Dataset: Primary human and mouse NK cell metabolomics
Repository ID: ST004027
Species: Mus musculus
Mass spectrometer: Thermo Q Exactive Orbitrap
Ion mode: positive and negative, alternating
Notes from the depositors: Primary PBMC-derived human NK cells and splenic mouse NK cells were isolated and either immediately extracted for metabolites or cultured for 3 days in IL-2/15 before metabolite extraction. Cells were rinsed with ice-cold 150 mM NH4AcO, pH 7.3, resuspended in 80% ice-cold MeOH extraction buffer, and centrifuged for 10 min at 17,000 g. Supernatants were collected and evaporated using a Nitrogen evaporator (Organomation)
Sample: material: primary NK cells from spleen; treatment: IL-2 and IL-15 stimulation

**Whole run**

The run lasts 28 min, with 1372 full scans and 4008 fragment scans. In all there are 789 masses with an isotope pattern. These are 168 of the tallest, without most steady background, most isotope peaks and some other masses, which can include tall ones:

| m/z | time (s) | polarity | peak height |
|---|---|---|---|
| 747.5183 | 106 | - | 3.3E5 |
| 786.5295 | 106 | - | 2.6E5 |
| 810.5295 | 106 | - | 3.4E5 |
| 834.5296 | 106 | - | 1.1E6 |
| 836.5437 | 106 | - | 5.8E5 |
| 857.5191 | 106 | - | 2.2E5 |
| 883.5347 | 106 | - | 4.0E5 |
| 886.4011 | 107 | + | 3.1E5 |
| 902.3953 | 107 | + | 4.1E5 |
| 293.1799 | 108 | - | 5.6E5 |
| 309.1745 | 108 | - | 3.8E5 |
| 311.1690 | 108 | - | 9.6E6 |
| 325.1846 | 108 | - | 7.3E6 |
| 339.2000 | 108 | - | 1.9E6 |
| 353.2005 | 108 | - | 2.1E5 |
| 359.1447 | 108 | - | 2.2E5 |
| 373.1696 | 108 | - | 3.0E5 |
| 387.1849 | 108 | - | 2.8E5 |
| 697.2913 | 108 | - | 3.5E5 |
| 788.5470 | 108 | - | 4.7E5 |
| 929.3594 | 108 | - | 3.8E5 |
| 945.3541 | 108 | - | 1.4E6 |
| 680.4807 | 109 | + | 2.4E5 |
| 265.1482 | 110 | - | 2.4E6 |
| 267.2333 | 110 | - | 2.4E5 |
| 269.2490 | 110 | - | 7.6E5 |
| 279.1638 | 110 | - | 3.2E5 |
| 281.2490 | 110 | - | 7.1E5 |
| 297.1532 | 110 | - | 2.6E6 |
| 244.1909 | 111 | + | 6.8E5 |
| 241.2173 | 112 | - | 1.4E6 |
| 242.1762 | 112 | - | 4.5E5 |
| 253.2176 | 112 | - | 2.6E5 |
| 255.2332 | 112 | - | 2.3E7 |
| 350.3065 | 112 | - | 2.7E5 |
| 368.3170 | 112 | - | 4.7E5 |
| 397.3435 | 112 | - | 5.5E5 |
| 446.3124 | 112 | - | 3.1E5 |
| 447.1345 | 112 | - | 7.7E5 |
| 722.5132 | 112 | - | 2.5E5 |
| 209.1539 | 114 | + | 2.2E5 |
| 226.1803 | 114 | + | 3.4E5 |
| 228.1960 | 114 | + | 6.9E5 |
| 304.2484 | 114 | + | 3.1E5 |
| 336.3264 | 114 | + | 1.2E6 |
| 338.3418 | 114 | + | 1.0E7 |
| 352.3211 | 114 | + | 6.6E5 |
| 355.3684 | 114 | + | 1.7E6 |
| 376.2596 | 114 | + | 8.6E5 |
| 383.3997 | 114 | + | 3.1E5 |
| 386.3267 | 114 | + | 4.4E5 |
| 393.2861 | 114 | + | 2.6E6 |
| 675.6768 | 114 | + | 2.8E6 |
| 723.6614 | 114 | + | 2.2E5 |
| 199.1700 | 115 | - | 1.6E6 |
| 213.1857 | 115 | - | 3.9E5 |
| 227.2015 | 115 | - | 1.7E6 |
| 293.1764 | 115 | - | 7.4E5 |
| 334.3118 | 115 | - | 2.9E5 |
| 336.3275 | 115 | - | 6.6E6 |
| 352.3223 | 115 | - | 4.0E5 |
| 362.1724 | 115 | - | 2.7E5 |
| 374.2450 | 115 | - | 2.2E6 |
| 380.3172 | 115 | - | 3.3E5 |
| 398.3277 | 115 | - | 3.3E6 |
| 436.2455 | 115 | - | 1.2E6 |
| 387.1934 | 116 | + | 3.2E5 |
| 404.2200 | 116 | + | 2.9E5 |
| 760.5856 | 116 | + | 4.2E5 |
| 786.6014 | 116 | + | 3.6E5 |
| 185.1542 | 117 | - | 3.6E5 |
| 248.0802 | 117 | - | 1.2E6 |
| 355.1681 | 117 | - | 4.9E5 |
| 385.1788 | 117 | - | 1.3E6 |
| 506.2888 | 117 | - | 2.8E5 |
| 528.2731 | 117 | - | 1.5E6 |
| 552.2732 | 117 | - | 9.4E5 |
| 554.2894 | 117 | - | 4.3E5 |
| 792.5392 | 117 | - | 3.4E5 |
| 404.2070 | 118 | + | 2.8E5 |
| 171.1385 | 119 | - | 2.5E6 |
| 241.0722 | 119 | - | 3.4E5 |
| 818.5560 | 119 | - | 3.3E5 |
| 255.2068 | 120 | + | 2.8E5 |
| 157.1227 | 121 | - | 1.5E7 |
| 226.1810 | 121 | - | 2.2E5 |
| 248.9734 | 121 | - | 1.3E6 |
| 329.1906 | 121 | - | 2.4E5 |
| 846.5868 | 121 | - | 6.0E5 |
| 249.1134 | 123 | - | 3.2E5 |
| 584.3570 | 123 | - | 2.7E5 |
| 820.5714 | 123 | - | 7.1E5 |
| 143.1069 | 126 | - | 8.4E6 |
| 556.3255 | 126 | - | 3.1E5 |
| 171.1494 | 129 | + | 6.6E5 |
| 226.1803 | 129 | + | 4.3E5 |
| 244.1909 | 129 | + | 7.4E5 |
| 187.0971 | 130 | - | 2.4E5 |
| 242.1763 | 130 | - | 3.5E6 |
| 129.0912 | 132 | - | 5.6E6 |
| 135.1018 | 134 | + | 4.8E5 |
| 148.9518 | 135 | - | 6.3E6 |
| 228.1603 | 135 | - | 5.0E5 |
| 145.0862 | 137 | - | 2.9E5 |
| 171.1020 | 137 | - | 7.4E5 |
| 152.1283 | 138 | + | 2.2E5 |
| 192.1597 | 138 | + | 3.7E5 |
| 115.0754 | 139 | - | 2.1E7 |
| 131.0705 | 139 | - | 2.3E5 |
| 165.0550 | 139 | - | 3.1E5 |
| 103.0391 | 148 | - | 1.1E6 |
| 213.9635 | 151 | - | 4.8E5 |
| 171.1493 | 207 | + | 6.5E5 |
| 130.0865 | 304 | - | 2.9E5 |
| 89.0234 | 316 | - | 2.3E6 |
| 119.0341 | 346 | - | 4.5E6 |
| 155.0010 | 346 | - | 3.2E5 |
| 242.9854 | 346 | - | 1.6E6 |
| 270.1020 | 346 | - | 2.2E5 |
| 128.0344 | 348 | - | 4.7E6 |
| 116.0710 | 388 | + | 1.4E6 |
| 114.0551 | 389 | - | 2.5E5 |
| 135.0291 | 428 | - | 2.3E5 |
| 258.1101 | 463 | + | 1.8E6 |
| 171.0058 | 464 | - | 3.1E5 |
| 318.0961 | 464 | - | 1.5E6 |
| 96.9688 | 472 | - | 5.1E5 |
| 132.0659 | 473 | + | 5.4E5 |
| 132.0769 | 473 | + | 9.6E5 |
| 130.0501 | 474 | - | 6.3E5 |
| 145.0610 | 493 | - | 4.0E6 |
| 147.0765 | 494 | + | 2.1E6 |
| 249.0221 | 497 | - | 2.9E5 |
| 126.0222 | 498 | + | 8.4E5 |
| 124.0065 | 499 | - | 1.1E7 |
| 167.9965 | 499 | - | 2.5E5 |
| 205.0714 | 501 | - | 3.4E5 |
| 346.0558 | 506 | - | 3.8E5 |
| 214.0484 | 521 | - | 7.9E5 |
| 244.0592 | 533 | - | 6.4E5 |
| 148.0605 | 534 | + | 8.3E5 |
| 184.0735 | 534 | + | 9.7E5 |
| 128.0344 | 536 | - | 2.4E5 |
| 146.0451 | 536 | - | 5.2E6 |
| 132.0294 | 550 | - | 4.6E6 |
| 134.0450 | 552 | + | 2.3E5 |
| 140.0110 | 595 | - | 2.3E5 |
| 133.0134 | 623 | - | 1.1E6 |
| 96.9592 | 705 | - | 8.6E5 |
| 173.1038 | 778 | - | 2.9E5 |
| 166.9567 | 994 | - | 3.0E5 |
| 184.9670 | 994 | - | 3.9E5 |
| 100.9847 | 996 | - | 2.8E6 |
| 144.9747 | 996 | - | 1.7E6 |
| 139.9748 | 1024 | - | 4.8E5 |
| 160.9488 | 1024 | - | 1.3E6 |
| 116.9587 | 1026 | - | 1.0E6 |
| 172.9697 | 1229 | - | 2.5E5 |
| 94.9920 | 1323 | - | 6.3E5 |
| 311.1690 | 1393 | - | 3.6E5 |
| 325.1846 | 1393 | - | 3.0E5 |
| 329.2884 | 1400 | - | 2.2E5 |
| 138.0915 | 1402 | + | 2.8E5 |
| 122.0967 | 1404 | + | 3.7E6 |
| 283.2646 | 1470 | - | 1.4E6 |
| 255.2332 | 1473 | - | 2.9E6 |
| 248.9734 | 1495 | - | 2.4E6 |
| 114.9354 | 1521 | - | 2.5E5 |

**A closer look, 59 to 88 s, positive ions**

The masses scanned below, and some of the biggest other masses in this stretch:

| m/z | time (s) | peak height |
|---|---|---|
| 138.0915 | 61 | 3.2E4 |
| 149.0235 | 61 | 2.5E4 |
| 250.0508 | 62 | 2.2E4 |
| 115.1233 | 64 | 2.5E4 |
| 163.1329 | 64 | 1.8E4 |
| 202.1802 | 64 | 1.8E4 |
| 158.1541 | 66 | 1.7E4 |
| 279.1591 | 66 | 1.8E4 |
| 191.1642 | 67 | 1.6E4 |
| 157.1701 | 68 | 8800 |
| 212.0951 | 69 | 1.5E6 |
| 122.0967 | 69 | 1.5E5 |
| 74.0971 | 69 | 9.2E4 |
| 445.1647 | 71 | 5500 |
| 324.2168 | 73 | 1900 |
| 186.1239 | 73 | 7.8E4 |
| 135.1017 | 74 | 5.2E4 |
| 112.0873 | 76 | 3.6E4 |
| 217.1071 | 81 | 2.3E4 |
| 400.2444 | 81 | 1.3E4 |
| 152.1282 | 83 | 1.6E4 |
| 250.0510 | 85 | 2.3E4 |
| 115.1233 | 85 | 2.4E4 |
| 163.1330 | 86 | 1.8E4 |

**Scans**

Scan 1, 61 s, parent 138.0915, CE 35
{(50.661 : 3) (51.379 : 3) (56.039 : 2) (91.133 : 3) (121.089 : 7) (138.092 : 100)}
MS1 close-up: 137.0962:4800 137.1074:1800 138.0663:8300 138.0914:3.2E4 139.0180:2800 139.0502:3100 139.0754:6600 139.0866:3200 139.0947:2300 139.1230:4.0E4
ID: The ion is C8H12NO+. A better scan would help confirm this.

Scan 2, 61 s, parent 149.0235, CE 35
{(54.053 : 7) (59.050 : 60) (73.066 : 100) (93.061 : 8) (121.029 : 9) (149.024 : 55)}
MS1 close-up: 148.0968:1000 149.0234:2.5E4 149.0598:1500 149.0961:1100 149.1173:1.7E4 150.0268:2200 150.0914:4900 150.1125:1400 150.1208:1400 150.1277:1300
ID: Ion formula probably C8H5O3+. Much of the strong signal is not assigned to this ion.

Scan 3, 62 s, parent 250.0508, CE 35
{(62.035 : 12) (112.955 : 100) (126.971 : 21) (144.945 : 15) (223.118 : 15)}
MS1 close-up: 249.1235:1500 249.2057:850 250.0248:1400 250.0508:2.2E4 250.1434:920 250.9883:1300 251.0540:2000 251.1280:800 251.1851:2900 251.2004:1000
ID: Reads as inorganic or metal-containing ion.

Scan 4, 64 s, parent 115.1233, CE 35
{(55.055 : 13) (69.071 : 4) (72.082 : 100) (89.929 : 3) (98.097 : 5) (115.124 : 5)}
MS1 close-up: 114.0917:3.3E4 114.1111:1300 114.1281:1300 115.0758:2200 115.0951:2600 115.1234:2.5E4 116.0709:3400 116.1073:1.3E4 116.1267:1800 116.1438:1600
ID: C6H15N2+; most likely C6H14N2 as [M+H]+. No structure assigned.
Fragment ions: 55.055 C4H7+ (C2H8N2 lost); 69.071 C5H9+ (CH6N2 lost); 72.082 C4H10N+ (C2H5N lost); 98.097 C6H12N+ (NH3 lost); 115.124 C6H15N2+ (precursor)

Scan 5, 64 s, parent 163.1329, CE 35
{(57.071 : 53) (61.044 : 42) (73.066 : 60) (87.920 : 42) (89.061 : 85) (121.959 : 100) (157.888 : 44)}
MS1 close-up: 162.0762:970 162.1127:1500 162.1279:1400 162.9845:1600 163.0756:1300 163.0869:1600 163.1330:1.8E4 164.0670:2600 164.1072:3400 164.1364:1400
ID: C8H19O3+; most likely C8H18O3 as [M+H]+. No structure assigned.

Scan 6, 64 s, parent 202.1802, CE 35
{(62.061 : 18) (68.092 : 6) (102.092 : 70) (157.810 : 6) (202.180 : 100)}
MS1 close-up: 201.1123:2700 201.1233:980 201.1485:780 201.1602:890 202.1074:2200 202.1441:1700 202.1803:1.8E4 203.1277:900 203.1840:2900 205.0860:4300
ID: The ion is C11H24NO2+.
Fragment ions: 62.061 C2H8NO+ (C9H16O lost); 102.092 C5H12NO+ (C6H12O lost); 202.180 C11H24NO2+ (precursor)
Ranked candidates for C11H23NO2 [M+H]+: 4-Hydroxy-1-(2-hydroxyethyl)-2,2,6,6-tetramethylpiperidine, CC1(C)CC(O)CC(C)(C)N1CCO 0.20; something else 0.80

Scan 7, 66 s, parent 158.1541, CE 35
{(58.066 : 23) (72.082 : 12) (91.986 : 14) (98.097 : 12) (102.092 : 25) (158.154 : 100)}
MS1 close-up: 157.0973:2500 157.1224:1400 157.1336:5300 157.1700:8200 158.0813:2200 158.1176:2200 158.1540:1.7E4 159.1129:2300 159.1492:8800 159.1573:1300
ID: The ion is C9H20NO+.
Fragment ions: 58.066 C3H8N+ (C6H12O lost); 72.082 C4H10N+ (C5H10O lost); 98.097 C6H12N+ (C3H8O lost); 102.092 C5H12NO+ (C4H8 lost); 158.154 C9H20NO+ (precursor)

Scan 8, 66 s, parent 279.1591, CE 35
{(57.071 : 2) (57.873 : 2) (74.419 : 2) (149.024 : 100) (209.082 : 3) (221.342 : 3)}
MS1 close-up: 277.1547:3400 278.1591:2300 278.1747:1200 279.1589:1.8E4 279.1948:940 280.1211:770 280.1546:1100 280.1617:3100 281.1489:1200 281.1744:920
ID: [M+H]+ of C16H22O4; a weak lead is Diisobutyl phthalate, CC(C)COC(=O)c1ccccc1C(=O)OCC(C)C or something close to it. Class: Benzene and substituted derivatives.
Fragment ions: 149.024 C8H5O3+ (C8H18O lost)

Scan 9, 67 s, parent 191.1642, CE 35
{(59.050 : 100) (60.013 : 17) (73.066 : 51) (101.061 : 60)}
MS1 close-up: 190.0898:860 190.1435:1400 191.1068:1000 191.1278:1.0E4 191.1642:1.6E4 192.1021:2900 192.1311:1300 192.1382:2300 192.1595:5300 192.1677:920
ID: Ion formula probably C10H23O3+.
Fragment ions: 59.050 C3H7O+ (C7H16O2 lost); 73.066 C4H9O+ (C6H14O2 lost); 101.061 C5H9O2+

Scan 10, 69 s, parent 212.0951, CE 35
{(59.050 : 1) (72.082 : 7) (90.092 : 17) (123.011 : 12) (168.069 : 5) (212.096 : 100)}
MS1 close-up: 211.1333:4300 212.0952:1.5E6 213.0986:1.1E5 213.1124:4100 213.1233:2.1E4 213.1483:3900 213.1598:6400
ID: The ion is C7H18NO4S+.
Fragment ions: 72.082 C4H10N+ (C3H8O4S lost); 90.092 C4H12NO+ (C3H6O3S lost); 123.011 C3H7O3S+ (C4H11NO lost); 168.069 C5H14NO3S+ (C2H4O lost); 212.096 C7H18NO4S+ (precursor)

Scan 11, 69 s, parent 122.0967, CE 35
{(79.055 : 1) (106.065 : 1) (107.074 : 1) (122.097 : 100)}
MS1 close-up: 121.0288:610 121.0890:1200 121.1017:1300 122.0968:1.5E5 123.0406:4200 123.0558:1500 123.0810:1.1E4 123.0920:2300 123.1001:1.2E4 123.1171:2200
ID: C8H12N+; most likely C8H11N as [M+H]+. No structure assigned. Class: Pyridines and derivatives.
Fragment ions: 79.055 C6H7+ (C2H5N lost); 106.065 C7H8N+ (CH4 lost); 122.097 C8H12N+ (precursor)
Ranked candidates for C8H11N [M+H]+: 2,4,6-Trimethylpyridine, Cc1cc(C)nc(C)c1 0.21; 2,3,6-trimethylpyridine, Cc1ccc(C)c(C)n1 0.04; something else 0.75

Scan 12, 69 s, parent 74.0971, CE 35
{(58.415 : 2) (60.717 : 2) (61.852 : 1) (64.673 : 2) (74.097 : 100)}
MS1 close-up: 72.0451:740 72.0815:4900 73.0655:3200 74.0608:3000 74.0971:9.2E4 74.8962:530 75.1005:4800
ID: The ion is C4H12N+. Possibly formed in the source.

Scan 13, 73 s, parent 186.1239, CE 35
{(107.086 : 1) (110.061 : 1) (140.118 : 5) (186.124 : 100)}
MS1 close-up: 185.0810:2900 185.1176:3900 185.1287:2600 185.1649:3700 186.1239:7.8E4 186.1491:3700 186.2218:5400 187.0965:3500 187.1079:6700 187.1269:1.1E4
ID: Ion formula probably C8H16N3O2+.
Fragment ions: 110.061 C6H8NO+ (C2H8N2O lost); 140.118 C7H14N3+ (CH2O2 lost); 186.124 C8H16N3O2+ (precursor)

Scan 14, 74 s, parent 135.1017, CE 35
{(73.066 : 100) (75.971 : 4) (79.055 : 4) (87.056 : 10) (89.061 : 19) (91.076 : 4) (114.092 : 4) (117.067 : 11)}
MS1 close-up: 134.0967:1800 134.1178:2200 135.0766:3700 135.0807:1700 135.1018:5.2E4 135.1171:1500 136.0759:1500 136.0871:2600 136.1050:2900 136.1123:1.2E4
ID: [M+H]+ of C6H14O3; a weak lead is 2-(2-Ethoxyethoxy)ethanol, CCOCCOCCO or something close to it. Class: Organooxygen compounds.
Fragment ions: 73.066 C4H9O+ (C2H6O2 lost); 89.061 C4H9O2+ (C2H6O lost)
Ranked candidates for C6H14O3 [M+H]+: 2-(2-Ethoxyethoxy)ethanol, CCOCCOCCO 0.46; something else 0.54

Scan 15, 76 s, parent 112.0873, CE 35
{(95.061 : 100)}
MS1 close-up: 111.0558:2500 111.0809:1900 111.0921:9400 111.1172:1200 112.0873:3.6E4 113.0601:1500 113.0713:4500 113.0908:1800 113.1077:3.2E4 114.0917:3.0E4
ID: C5H10N3+; most likely C5H9N3 as [M+H]+. No structure assigned.
Fragment ions: 95.061 C5H7N2+ (NH3 lost)
Ranked candidates for C5H9N3 [M+H]+: Histamine, NCCc1c[nH]cn1 0.39; Betazole, NCCc1ccn[nH]1 0.06; something else 0.55

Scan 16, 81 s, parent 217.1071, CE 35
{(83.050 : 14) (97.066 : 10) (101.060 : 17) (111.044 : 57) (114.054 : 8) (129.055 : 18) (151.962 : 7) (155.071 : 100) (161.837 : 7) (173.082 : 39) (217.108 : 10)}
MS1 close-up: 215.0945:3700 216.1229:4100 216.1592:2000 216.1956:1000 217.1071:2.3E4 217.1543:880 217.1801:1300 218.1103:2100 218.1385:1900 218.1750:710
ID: [M+H]+ of C10H16O5; a weak lead is Lactone G (AA-DEG), O=C1CCCCC(=O)OCCOCCO1 or something close to it.
Fragment ions: 83.050 C5H7O+ (C5H10O4 lost); 97.066 C6H9O+ (C4H8O4 lost); 101.060 C5H9O2+ (C5H8O3 lost); 111.044 C6H7O2+ (C4H10O3 lost); 129.055 C6H9O3+ (C4H8O2 lost); 155.071 C8H11O3+ (C2H6O2 lost); 173.082 C8H13O4+ (C2H4O lost); 217.108 C10H17O5+ (precursor)
Ranked candidates for C10H16O5 [M+H]+: Lactone G (AA-DEG), O=C1CCCCC(=O)OCCOCCO1 0.30; something else 0.70

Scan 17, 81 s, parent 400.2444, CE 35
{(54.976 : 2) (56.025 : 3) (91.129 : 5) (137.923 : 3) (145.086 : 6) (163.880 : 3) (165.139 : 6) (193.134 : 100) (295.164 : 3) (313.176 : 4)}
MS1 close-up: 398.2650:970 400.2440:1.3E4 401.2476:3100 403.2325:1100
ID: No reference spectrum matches. Formula candidates: C19H34N3O6+, score 0.28.

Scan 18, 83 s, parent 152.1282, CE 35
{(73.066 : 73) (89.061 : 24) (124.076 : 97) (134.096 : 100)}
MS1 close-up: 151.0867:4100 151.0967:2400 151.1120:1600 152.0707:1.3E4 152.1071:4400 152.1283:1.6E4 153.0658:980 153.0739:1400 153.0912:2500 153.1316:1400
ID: The ion is C6H18NO3+. This ion alone may not settle the call. The spectrum may be mixed.

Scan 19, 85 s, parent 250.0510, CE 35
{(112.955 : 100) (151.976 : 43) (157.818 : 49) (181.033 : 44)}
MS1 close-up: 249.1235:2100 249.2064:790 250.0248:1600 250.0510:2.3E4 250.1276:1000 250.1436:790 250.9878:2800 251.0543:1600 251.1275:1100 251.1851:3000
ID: Reads as inorganic or metal-containing ion.

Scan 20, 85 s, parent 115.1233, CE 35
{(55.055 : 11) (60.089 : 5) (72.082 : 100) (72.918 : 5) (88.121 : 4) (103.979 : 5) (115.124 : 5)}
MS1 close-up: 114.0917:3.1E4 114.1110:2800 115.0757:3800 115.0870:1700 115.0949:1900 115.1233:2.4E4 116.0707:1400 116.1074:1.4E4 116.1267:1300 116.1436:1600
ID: The ion is C6H15N2+.
Fragment ions: 55.055 C4H7+ (C2H8N2 lost); 72.082 C4H10N+ (C2H5N lost); 115.124 C6H15N2+ (precursor)
Ranked candidates for C6H14N2 [M+H]+: 1-ethylpiperazine, CCN1CCNCC1 0.11; 1,2-diethyl-3-methyldiaziridine, CCN1C(C)N1CC 0.03; something else 0.86

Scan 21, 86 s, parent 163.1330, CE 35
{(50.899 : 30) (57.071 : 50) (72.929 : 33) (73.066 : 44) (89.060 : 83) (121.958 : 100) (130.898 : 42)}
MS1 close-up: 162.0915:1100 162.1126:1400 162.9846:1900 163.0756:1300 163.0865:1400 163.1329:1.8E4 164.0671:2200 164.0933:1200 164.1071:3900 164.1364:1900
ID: Ion formula probably C8H19O3+. Much of the strong signal is not assigned to this ion.

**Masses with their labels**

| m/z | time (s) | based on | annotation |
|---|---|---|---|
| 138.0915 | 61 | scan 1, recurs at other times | probably C8H12NO+ (perhaps background, or a peak's tail) |
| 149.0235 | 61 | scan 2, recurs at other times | tentatively C8H5O3+ (the spectrum may be mixed) (perhaps background, or a peak's tail) |
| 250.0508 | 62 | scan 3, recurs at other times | probably an inorganic or metal-containing ion (perhaps background, or a peak's tail) |
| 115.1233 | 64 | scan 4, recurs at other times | probably C6H14N2 [M+H]+ (perhaps background, or a peak's tail) |
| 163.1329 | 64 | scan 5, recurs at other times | probably C8H18O3 [M+H]+ (perhaps background, or a peak's tail) |
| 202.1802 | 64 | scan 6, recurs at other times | C11H24NO2+ (perhaps background, or a peak's tail) |
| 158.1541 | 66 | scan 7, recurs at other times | C9H20NO+ (perhaps background, or a peak's tail) |
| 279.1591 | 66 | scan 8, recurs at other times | tentatively Diisobutyl phthalate or an isomer, C16H22O4 [M+H]+, usually a lab contaminant (perhaps background, or a peak's tail) |
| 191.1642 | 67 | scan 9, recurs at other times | tentatively C10H23O3+ (perhaps background, or a peak's tail) |
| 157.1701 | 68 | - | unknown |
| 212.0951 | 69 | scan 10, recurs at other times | C7H18NO4S+ (perhaps background, or a peak's tail) |
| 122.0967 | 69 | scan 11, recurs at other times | probably C8H11N [M+H]+ (perhaps background, or a peak's tail) |
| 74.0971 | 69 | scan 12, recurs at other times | probably C4H12N+ (perhaps background, or a peak's tail) |
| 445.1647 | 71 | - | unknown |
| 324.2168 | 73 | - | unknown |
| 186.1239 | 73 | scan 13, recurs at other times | tentatively C8H16N3O2+ (perhaps background, or a peak's tail) |
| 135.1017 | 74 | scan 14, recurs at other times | tentatively 2-(2-Ethoxyethoxy)ethanol or an isomer, C6H14O3 [M+H]+, usually a lab contaminant (perhaps background, or a peak's tail) |
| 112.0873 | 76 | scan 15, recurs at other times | probably C5H9N3 [M+H]+ (perhaps background, or a peak's tail) |
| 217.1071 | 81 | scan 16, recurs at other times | tentatively Lactone G (AA-DEG) or an isomer, C10H16O5 [M+H]+, usually a lab contaminant (perhaps background, or a peak's tail) |
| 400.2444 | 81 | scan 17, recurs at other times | unknown (perhaps background, or a peak's tail) |
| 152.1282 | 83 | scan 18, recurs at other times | probably C6H18NO3+ (the spectrum may be mixed) (perhaps background, or a peak's tail) |
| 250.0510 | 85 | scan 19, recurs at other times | probably an inorganic or metal-containing ion (perhaps background, or a peak's tail) |
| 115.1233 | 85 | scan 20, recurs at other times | C6H15N2+ (perhaps background, or a peak's tail) |
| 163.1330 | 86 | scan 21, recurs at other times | tentatively C8H19O3+ (the spectrum may be mixed) (perhaps background, or a peak's tail) |